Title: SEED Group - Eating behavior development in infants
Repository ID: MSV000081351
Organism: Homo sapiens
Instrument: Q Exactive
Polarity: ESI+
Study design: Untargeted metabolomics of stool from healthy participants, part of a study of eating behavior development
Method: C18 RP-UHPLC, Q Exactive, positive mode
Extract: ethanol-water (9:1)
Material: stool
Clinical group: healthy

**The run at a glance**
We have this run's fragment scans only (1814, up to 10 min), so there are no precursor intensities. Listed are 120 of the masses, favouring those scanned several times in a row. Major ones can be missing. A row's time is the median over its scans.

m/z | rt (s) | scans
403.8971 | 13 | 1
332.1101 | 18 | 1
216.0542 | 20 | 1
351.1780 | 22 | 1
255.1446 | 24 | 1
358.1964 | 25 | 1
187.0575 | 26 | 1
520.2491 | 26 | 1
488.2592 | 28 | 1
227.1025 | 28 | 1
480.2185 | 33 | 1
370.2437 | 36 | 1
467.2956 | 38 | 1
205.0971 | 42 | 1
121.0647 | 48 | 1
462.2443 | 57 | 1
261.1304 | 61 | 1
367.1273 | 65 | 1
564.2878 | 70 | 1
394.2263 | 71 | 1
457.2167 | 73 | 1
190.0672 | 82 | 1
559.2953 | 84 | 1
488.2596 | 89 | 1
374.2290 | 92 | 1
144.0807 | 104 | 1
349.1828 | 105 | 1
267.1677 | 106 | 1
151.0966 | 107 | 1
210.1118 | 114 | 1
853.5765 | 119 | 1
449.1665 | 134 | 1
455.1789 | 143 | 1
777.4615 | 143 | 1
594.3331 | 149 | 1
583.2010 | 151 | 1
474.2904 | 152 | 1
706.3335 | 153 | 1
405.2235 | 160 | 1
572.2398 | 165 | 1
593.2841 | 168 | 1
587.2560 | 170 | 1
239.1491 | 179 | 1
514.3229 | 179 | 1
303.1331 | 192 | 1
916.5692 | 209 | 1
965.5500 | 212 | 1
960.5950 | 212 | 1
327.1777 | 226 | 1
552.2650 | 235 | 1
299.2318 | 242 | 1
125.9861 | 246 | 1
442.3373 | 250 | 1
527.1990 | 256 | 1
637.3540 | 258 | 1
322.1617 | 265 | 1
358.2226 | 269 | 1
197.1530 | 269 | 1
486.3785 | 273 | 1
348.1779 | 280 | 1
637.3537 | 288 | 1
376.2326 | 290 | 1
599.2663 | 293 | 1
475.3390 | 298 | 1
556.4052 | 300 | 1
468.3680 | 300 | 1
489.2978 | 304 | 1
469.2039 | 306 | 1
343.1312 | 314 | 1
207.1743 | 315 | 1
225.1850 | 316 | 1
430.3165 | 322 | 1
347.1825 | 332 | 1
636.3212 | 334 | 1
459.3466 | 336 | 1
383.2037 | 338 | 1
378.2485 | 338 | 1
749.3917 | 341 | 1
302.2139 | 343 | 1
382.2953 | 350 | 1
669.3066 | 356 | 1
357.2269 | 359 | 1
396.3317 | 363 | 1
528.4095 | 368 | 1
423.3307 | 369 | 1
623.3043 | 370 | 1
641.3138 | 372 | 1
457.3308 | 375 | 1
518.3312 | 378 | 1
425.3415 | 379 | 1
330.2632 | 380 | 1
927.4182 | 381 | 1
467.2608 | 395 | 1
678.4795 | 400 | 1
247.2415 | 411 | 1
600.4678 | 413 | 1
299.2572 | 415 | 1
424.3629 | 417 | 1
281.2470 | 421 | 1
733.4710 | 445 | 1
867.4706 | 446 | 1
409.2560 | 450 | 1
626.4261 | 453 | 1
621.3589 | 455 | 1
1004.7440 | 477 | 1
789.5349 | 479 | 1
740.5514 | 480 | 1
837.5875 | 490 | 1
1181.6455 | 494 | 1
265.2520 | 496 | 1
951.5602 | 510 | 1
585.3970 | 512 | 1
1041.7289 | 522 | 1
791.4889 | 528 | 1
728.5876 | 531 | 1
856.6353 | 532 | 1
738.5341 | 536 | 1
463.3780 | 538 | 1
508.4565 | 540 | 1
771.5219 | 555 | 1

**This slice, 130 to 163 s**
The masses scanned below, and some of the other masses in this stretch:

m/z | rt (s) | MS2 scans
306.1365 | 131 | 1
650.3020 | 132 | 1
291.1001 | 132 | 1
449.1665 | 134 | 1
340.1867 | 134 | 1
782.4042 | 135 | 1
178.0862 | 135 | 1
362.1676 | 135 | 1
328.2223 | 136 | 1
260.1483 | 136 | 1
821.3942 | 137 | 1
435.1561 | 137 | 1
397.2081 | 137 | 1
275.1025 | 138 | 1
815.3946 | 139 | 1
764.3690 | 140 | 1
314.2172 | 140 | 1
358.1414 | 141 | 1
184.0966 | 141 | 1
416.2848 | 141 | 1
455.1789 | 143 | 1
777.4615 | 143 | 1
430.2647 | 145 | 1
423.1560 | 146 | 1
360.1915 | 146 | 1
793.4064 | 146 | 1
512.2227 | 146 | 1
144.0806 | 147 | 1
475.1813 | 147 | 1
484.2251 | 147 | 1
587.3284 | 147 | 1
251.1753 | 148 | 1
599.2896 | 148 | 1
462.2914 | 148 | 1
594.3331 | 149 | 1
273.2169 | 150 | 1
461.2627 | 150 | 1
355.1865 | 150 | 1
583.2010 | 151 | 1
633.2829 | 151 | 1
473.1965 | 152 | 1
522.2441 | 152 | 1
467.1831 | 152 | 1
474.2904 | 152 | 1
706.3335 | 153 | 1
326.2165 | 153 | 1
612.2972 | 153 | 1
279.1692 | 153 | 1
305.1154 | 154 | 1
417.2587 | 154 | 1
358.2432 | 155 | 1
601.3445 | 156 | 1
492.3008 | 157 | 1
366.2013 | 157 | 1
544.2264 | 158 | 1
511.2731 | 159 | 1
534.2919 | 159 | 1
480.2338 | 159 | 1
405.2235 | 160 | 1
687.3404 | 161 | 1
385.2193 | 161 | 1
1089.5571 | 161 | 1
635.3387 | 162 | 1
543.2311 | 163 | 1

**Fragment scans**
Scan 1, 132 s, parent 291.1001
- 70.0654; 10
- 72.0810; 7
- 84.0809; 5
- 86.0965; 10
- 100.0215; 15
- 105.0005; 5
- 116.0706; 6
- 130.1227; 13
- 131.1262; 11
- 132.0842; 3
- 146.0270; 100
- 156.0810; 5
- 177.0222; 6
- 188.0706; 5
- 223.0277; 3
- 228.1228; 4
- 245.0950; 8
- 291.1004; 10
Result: Ion C11H19N2O5S+, likely [M+H]+ of C11H18N2O5S; structure open. Class: Carboxylic acids and derivatives.
Annotated peaks: m/z 70.0654 C4H8N+; m/z 72.0810 C4H10N+; m/z 84.0809 C5H10N+; m/z 86.0965 C5H12N+; m/z 100.0215 C4H6NS+ (C7H13NO5 lost); m/z 105.0005 C3H5O2S+ (C8H14N2O3 lost); m/z 116.0706 C5H10NO2+ (C6H9NO3S lost); m/z 130.1227 C7H16NO+ (C4H3NO4S lost); m/z 146.0270 C5H8NO2S+ (C6H11NO3 lost); m/z 156.0810 C11H10N+; m/z 177.0222 C6H9O4S+ (C5H10N2O lost); m/z 188.0706 C11H10NO2+; m/z 245.0950 C10H17N2O3S+ (CH2O2 lost); m/z 291.1004 C11H19N2O5S+ (precursor)
Candidates for C11H18N2O5S [M+H]+, with the chance of each: CC(C)C(NC(=O)C1CSCC(C(=O)O)N1)C(=O)O (in silico), p=0.09; CC(C)C(NC(=O)C1(C)NC(C(=O)O)CS1)C(=O)O (in silico), p=0.08; not listed, p=0.83

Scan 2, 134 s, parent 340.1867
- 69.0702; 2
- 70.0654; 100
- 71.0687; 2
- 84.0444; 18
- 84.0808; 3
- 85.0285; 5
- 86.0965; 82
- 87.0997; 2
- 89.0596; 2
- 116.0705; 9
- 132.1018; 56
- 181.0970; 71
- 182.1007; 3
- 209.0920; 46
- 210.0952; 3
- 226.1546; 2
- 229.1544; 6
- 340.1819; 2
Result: Tentatively CCC(C)C(NC(=O)C1CCC(=O)N1)C(=O)N1CCCC1C(=O)O or a related isomer (C16H25N3O5, [M+H]+).
Annotated peaks: m/z 70.0654 C4H8N+; m/z 84.0444 C4H6NO+; m/z 85.0285 C4H5O2+; m/z 86.0965 C5H12N+; m/z 116.0705 C5H10NO2+; m/z 132.1018 C6H14NO2+; m/z 181.0970 C9H13N2O2+ (C7H13NO3 lost); m/z 209.0920 C10H13N2O3+ (C6H13NO2 lost); m/z 229.1544 C11H21N2O3+ (C5H5NO2 lost)
Candidates for C16H25N3O5 [M+H]+, with the chance of each: CCC(C)C(NC(=O)C1CCC(=O)N1)C(=O)N1CCCC1C(=O)O, p=0.06; CC(C)CC(NC(=O)C1CCCN1C(=O)C1CCC(=O)N1)C(=O)O (in silico), p=0.03; CCC(C)C(NC(=O)C1CCCN1C(=O)C1CCC(=O)N1)C(=O)O (in silico), p=0.03; not listed, p=0.88

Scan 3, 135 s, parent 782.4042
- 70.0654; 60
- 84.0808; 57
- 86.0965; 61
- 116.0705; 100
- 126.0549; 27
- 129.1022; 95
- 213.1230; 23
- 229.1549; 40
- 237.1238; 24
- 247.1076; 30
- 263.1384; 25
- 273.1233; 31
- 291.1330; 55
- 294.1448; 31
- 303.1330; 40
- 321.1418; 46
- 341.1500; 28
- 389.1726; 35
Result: Small ions: 129.1022 C6H13N2O+, 126.0549 C6H8NO2+, 116.0705 C5H10NO2+, 86.0965 C5H12N+, 84.0808 C5H10N+, 70.0654 C4H8N+.

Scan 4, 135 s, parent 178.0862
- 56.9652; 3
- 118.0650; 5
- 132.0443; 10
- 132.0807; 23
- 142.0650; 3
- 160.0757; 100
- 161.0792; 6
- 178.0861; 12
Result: Ion C10H12NO2+, likely [M+H]+ of C10H11NO2; structure open.
Annotated peaks: m/z 118.0650 C8H8N+ (C2H4O2 lost); m/z 132.0443 C8H6NO+ (C2H6O lost); m/z 132.0807 C9H10N+ (CH2O2 lost); m/z 160.0757 C10H10NO+ (H2O lost); m/z 178.0861 C10H12NO2+ (precursor)
Candidates for C10H11NO2 [M+H]+, with the chance of each: 3-(2-hydroxyethyl)-1,3-dihydroindol-2-one, O=C1Nc2ccccc2C1CCO, p=0.06; 3-hydroxy-1,3,4,5-tetrahydro-1-benzazepin-2-one, O=C1Nc2ccccc2CCC1O, p=0.06; 3a-Hydroxyfuroindoline, OC12CCOC1Nc1ccccc12, p=0.04; CC1c2ccccc2NC(=O)C1O (in silico), p=0.03; not listed, p=0.81

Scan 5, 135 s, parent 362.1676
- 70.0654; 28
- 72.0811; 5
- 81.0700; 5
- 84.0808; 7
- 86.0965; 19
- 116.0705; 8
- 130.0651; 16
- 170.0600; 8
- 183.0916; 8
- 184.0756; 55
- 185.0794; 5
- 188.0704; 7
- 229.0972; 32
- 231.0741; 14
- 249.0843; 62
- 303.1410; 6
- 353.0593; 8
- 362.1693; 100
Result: Appears at about the same time as scan 2, and the two masses fit one molecule, C16H25N3O5, as [M+H]+ there and [M+Na]+ here. Going by this scan only: Small ions: 130.0651 C9H8N+, 116.0705 C5H10NO2+, 86.0965 C5H12N+, 84.0808 C5H10N+, 81.0700 C6H9+, 72.0811 C4H10N+, 70.0654 C4H8N+.

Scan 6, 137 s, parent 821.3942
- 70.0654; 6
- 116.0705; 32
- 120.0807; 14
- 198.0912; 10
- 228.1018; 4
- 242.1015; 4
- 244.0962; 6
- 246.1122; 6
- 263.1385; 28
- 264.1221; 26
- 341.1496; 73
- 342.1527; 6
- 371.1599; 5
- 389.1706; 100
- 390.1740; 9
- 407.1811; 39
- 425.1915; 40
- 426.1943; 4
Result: Small ions: 120.0807 C8H10N+, 116.0705 C5H10NO2+, 70.0654 C4H8N+.

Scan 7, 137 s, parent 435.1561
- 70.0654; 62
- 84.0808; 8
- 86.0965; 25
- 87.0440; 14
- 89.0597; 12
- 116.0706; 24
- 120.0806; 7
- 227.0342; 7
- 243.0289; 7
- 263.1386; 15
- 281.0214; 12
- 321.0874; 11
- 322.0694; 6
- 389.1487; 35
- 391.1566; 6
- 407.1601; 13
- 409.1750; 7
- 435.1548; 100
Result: Formula candidates: C24H23N2O6+ 0.47. Precursor loses CO to 407.1601. Small ions: 120.0806 C8H10N+, 116.0706 C5H10NO2+, 89.0597 C4H9O2+, 87.0440 C4H7O2+, 86.0965 C5H12N+, 84.0808 C5H10N+, 70.0654 C4H8N+.

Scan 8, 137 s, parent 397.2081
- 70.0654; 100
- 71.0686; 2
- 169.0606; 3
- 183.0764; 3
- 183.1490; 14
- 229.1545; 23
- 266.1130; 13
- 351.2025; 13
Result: Ion C18H29N4O6+, likely [M+H]+ of C18H28N4O6; structure open. Class: Polypeptides.
Annotated peaks: m/z 70.0654 C4H8N+; m/z 183.1490 C10H19N2O+; m/z 229.1545 C11H21N2O3+ (C7H8N2O3 lost); m/z 266.1130 C12H16N3O4+ (C6H13NO2 lost); m/z 351.2025 C17H27N4O4+ (CH2O2 lost)
Candidates for C18H28N4O6 [M+H]+, with the chance of each: CCC(C)C(NC(=O)C1CCCN1C(=O)CNC(=O)C1CCC(=O)N1)C(=O)O (in silico), p=0.11; CC(C)CC(NC(=O)C1CCCN1C(=O)CNC(=O)C1CCC(=O)N1)C(=O)O (in silico), p=0.03; not listed, p=0.86

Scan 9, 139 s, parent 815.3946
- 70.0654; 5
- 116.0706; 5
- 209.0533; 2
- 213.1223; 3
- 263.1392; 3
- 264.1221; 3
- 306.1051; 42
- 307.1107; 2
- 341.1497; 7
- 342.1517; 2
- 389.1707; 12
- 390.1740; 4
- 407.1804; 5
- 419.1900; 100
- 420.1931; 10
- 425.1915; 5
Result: Small ions: 116.0706 C5H10NO2+, 70.0654 C4H8N+.

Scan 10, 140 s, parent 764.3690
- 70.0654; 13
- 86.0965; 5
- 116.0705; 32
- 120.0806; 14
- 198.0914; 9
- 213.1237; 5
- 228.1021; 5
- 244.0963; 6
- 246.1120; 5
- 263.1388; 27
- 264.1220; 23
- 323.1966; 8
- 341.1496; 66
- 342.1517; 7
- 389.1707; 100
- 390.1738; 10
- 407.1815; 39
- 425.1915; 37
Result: Small ions: 120.0806 C8H10N+, 116.0705 C5H10NO2+, 70.0654 C4H8N+.

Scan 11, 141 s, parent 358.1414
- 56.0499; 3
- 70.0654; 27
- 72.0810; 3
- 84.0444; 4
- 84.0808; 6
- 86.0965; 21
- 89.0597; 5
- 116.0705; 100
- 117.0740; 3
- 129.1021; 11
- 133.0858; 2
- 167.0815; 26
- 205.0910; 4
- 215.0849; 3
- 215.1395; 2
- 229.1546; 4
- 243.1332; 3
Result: Ion C15H24N3O5S+, likely [M+H]+ of C15H23N3O5S; structure open.
Annotated peaks: m/z 70.0654 C4H8N+; m/z 84.0808 C5H10N+; m/z 86.0965 C5H12N+; m/z 89.0597 C4H9O2+; m/z 116.0705 C5H10NO2+; m/z 129.1021 C6H13N2O+; m/z 167.0815 C8H11N2O2+ (C7H13NO3S lost)
Candidates, with the chance of each: CSCCC(NC(=O)C1CCC(=O)N1)C(=O)N1CCCC1C(=O)O as [M+H]+ (in silico), p=0.20; Glu-Met-Pro, CSCCC(NC(=O)C(N)CCC(=O)O)C(=O)N1CCCC1C(=O)O as [M+H-H2O]+, p=0.05; not listed, p=0.75

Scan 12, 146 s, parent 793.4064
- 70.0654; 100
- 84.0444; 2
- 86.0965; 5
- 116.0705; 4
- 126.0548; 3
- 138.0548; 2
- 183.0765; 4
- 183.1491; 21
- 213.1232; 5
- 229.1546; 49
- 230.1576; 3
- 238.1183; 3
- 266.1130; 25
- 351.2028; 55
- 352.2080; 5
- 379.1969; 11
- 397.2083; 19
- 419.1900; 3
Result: Small ions: 86.0965 C5H12N+, 70.0654 C4H8N+.

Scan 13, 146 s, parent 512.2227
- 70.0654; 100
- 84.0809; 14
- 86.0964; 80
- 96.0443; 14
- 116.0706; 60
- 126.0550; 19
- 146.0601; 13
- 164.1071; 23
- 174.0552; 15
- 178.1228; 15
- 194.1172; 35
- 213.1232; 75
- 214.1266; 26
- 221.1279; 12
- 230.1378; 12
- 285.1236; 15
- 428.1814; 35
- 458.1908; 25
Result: Formula candidates: C23H34N3O10+ 0.08. Precursor loses 3 H2O to 458.1908. Small ions: 164.1071 C10H14NO+, 126.0550 C6H8NO2+, 116.0706 C5H10NO2+, 86.0964 C5H12N+, 84.0809 C5H10N+, 70.0654 C4H8N+.

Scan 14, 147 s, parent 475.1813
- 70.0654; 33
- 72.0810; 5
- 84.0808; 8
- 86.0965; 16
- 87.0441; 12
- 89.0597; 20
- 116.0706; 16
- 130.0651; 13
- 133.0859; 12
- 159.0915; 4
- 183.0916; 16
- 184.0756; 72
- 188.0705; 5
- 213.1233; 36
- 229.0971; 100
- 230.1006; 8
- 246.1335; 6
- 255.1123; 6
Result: Formula candidates: C22H27N4O8+ 0.16. Small ions: 130.0651 C9H8N+, 116.0706 C5H10NO2+, 89.0597 C4H9O2+, 87.0441 C4H7O2+, 86.0965 C5H12N+, 84.0808 C5H10N+, 72.0810 C4H10N+, 70.0654 C4H8N+.

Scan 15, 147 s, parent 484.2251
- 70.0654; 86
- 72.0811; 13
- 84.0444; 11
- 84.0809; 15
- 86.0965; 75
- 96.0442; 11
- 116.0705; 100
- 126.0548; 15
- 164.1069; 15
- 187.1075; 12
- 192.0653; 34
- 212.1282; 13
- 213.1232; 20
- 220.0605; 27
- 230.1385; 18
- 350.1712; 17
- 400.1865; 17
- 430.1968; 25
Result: Ion C22H34N3O9+, likely [M+H]+ of C22H33N3O9; structure open.
Annotated peaks: m/z 70.0654 C4H8N+; m/z 72.0811 C4H10N+; m/z 84.0444 C4H6NO+; m/z 84.0809 C5H10N+; m/z 86.0965 C5H12N+; m/z 96.0442 C5H6NO+; m/z 116.0705 C5H10NO2+; m/z 126.0548 C6H8NO2+; m/z 164.1069 C10H14NO+; m/z 187.1075 C8H15N2O3+; m/z 192.0653 C10H10NO3+; m/z 212.1282 C11H18NO3+; m/z 213.1232 C10H17N2O3+; m/z 220.0605 C11H10NO4+; m/z 230.1385 C11H20NO4+; m/z 350.1712 C17H24N3O5+ (C5H10O4 lost); m/z 400.1865 C21H26N3O5+; m/z 430.1968 C22H28N3O6+ (3 H2O lost)

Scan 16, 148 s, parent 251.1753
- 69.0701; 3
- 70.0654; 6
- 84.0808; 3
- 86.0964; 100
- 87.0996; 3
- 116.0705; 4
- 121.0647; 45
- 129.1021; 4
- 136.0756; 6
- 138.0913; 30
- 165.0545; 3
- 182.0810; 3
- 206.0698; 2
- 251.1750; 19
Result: Ion C14H23N2O2+, likely [M+H]+ of C14H22N2O2; structure open. Class: Carboxylic acids and derivatives.
Annotated peaks: m/z 70.0654 C4H8N+ (C10H15NO2 lost); m/z 86.0964 C5H12N+ (C9H11NO2 lost); m/z 116.0705 C5H10NO2+ (C9H13N lost); m/z 121.0647 C8H9O+ (C6H14N2O lost); m/z 129.1021 C6H13N2O+ (C8H10O lost); m/z 136.0756 C8H10NO+ (C6H13NO lost); m/z 138.0913 C8H12NO+ (C6H11NO lost); m/z 251.1750 C14H23N2O2+ (precursor)

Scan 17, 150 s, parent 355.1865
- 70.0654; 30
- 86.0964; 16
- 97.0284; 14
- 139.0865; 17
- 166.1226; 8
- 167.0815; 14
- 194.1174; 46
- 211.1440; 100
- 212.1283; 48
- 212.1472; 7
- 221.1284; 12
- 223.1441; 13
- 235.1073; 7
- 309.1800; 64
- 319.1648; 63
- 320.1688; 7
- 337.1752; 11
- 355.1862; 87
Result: Ion C17H27N2O6+, likely [M+H]+ of C17H26N2O6; structure open.
Annotated peaks: m/z 70.0654 C4H8N+; m/z 86.0964 C5H12N+; m/z 97.0284 C5H5O2+; m/z 139.0865 C7H11N2O+; m/z 166.1226 C10H16NO+ (C7H11NO5 lost); m/z 167.0815 C8H11N2O2+ (C9H16O4 lost); m/z 194.1174 C11H16NO2+ (C6H11NO4 lost); m/z 211.1440 C11H19N2O2+ (C6H8O4 lost); m/z 212.1283 C11H18NO3+ (C6H9NO3 lost); m/z 221.1284 C12H17N2O2+ (C5H10O4 lost); m/z 223.1441 C12H19N2O2+ (C5H8O4 lost); m/z 235.1073 C12H15N2O3+ (C5H12O3 lost); m/z 309.1800 C16H25N2O4+ (CH2O2 lost); m/z 319.1648 C17H23N2O4+ (2 H2O lost); m/z 337.1752 C17H25N2O5+ (H2O lost); m/z 355.1862 C17H27N2O6+ (precursor)
Candidates for C17H26N2O6 [M+H]+, with the chance of each: CC(C)CC1C(=O)N2CCCC2C2(O)OC(C(=O)O)(C(C)C)C(=O)N12, p=0.27; not listed, p=0.73

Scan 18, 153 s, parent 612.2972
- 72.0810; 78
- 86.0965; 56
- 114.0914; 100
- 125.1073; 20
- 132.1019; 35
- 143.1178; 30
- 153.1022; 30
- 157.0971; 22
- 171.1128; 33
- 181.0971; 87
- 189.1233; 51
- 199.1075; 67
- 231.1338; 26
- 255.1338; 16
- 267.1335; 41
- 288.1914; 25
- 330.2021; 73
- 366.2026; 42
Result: Precursor loses C12H20O10 to 288.1914. Small ions: 171.1128 C8H15N2O2+, 157.0971 C7H13N2O2+, 153.1022 C8H13N2O+, 143.1178 C7H15N2O+, 132.1019 C6H14NO2+, 125.1073 C7H13N2+, 114.0914 C6H12NO+, 86.0965 C5H12N+, 72.0810 C4H10N+.

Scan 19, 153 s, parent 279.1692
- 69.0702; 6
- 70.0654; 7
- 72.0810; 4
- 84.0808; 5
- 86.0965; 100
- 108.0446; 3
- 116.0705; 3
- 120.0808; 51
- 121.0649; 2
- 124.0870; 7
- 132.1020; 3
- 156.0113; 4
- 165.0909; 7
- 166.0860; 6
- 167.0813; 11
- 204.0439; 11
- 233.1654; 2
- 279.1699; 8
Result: [M+H]+ of C15H22N2O3. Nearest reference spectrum H-Leu-Phe-OH, CC(C)CC(N)C(=O)NC(Cc1ccccc1)C(=O)O; the fit is partial, so an isomer is as likely. (Organic acids and derivatives > Carboxylic acids and derivatives).
Annotated peaks: m/z 69.0702 C5H9+; m/z 70.0654 C4H8N+; m/z 72.0810 C4H10N+; m/z 84.0808 C5H10N+ (C10H13NO3 lost); m/z 86.0965 C5H12N+ (C10H11NO3 lost); m/z 116.0705 C5H10NO2+ (C10H13NO lost); m/z 120.0808 C8H10N+ (C7H13NO3 lost); m/z 132.1020 C6H14NO2+ (C9H9NO lost); m/z 166.0860 C9H12NO2+ (C6H11NO lost); m/z 279.1699 C15H23N2O3+ (precursor)

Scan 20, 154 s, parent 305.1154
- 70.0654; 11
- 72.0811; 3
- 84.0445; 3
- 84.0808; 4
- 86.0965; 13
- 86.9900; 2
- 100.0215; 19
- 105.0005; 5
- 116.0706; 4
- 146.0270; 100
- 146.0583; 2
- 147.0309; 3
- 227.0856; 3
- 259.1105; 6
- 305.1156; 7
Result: Ion C12H21N2O5S+, likely [M+H]+ of C12H20N2O5S; structure open. Class: Carboxylic acids and derivatives.
Annotated peaks: m/z 70.0654 C4H8N+; m/z 86.0965 C5H12N+; m/z 100.0215 C4H6NS+; m/z 105.0005 C3H5O2S+; m/z 146.0270 C5H8NO2S+ (C7H13NO3 lost); m/z 259.1105 C11H19N2O3S+ (CH2O2 lost); m/z 305.1156 C12H21N2O5S+ (precursor)

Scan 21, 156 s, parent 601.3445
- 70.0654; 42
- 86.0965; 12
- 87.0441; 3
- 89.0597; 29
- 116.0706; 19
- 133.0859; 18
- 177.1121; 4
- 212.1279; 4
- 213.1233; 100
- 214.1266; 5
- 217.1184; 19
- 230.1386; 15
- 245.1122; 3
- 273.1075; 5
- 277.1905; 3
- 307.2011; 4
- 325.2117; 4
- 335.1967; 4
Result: Best ion formula, uncertain: C28H49N4O10+. This ion alone may not settle the call.
Annotated peaks: m/z 70.0654 C4H8N+; m/z 86.0965 C5H12N+; m/z 89.0597 C4H9O2+; m/z 116.0706 C5H10NO2+; m/z 177.1121 C8H17O4+; m/z 213.1233 C10H17N2O3+; m/z 217.1184 C9H17N2O4+; m/z 230.1386 C11H20NO4+; m/z 273.1075 C11H17N2O6+; m/z 307.2011 C17H27N2O3+

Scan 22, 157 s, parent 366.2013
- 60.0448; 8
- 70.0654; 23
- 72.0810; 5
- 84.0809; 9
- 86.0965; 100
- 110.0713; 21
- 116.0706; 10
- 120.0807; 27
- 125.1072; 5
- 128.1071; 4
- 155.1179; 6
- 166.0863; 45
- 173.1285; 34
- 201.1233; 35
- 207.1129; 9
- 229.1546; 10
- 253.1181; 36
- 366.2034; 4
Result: Ion C18H28N3O5+, likely [M+H]+ of C18H27N3O5; structure open. Class: Polypeptides.
Annotated peaks: m/z 60.0448 C2H6NO+; m/z 70.0654 C4H8N+; m/z 72.0810 C4H10N+; m/z 84.0809 C5H10N+; m/z 86.0965 C5H12N+; m/z 110.0713 C5H8N3+; m/z 116.0706 C5H10NO2+; m/z 120.0807 C8H10N+; m/z 125.1072 C7H13N2+; m/z 155.1179 C8H15N2O+; m/z 166.0863 C9H12NO2+; m/z 173.1285 C8H17N2O2+ (C10H11NO3 lost); m/z 201.1233 C9H17N2O3+ (C9H11NO2 lost); m/z 207.1129 C11H15N2O2+ (C7H13NO3 lost); m/z 229.1546 C11H21N2O3+ (C7H7NO2 lost); m/z 253.1181 C12H17N2O4+ (C6H11NO lost); m/z 366.2034 C18H28N3O5+ (precursor)
Candidates for C18H27N3O5 [M+H]+, with the chance of each: Ile-Ser-Phe, CCC(C)C(N)C(=O)NC(CO)C(=O)NC(Cc1ccccc1)C(=O)O, p=0.50; Leu-Ser-Phe, CC(C)CC(N)C(=O)NC(CO)C(=O)NC(Cc1ccccc1)C(=O)O, p=0.12; not listed, p=0.38

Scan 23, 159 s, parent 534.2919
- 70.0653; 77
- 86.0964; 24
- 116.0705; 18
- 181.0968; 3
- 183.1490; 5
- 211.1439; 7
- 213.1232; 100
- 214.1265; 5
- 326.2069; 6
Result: Ion C26H40N5O7+, likely [M+H]+ of C26H39N5O7; structure open.
Annotated peaks: m/z 70.0653 C4H8N+; m/z 86.0964 C5H12N+; m/z 116.0705 C5H10NO2+; m/z 183.1490 C10H19N2O+; m/z 211.1439 C11H19N2O2+; m/z 213.1232 C10H17N2O3+; m/z 326.2069 C16H28N3O4+

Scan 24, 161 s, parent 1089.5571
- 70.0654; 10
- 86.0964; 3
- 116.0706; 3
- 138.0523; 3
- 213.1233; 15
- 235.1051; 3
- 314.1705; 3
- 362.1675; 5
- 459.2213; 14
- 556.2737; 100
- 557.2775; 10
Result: Comes out with scan 23, and the two masses fit one molecule, C26H39N5O7, as [M+H]+ there and [2M+Na]+ here. That would make the ion C52H78N10NaO14+.

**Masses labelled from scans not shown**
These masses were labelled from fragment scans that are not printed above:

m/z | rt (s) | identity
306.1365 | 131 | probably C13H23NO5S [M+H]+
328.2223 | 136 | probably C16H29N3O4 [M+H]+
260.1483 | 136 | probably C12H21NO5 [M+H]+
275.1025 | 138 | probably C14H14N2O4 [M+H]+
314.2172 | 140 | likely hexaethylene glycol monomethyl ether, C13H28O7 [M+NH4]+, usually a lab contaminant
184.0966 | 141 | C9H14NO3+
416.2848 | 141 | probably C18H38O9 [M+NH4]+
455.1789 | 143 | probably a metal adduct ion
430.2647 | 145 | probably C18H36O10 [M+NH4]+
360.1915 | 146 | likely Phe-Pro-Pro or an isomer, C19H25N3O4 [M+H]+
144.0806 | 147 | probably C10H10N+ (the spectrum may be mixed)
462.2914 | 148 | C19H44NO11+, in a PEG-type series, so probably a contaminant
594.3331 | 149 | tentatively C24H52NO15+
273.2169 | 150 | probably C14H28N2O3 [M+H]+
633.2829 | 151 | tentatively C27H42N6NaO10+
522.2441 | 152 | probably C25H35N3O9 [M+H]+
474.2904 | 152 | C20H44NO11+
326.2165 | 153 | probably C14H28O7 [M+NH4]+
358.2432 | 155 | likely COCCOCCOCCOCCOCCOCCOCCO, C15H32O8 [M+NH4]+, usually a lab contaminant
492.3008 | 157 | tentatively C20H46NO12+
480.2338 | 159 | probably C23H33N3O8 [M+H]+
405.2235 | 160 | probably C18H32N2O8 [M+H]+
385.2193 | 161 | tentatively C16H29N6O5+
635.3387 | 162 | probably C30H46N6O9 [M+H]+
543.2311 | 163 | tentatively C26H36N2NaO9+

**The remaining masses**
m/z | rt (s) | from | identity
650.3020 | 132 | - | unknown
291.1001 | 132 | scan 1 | probably C11H18N2O5S [M+H]+
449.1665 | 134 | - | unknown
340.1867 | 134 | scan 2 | tentatively CCC(C)C(NC(=O)C1CCC(=O)N1)C(=O)N1CCCC1C(=O)O or an isomer, C16H25N3O5 [M+H]+
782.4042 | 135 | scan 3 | unknown
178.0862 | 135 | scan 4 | probably C10H11NO2 [M+H]+
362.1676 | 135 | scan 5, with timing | probably [M+Na]+ of the molecule that gives 340.1867 (tentatively CCC(C)C(NC(=O)C1CCC(=O)N1)C(=O)N1CCCC1C(=O)O or an isomer)
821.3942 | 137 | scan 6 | unknown
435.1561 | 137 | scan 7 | unknown
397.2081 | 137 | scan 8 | probably C18H28N4O6 [M+H]+
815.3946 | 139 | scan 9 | unknown
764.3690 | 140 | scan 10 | unknown
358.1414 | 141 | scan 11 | probably C15H23N3O5S [M+H]+
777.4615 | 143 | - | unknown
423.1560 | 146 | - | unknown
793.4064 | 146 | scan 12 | unknown
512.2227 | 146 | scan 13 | unknown
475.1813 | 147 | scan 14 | unknown
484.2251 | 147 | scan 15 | probably C22H33N3O9 [M+H]+
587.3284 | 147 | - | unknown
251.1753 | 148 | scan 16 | probably C14H22N2O2 [M+H]+
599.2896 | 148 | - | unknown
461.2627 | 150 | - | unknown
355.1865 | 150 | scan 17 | probably C17H26N2O6 [M+H]+
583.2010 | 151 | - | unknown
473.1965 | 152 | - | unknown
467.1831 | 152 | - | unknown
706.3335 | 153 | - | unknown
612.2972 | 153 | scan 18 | unknown
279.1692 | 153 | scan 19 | tentatively H-Leu-Phe-OH or an isomer, C15H22N2O3 [M+H]+
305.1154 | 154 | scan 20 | probably C12H20N2O5S [M+H]+
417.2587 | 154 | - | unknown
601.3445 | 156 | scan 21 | tentatively C28H49N4O10+
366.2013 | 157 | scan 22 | probably C18H27N3O5 [M+H]+
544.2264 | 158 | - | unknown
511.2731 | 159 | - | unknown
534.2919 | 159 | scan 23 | probably C26H39N5O7 [M+H]+
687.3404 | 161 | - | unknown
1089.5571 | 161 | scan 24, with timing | probably [2M+Na]+ of the molecule that gives 534.2919 (C26H39N5O7)

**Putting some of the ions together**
- At 134 s, 2 masses probably come from one molecule, tentatively CCC(C)C(NC(=O)C1CCC(=O)N1)C(=O)N1CCCC1C(=O)O or an isomer (C16H25N3O5): 340.1867 [M+H]+ and 362.1676 [M+Na]+.
- At 159 s, 2 masses probably come from one molecule, C26H39N5O7: 534.2919 [M+H]+ and 1089.5571 [2M+Na]+.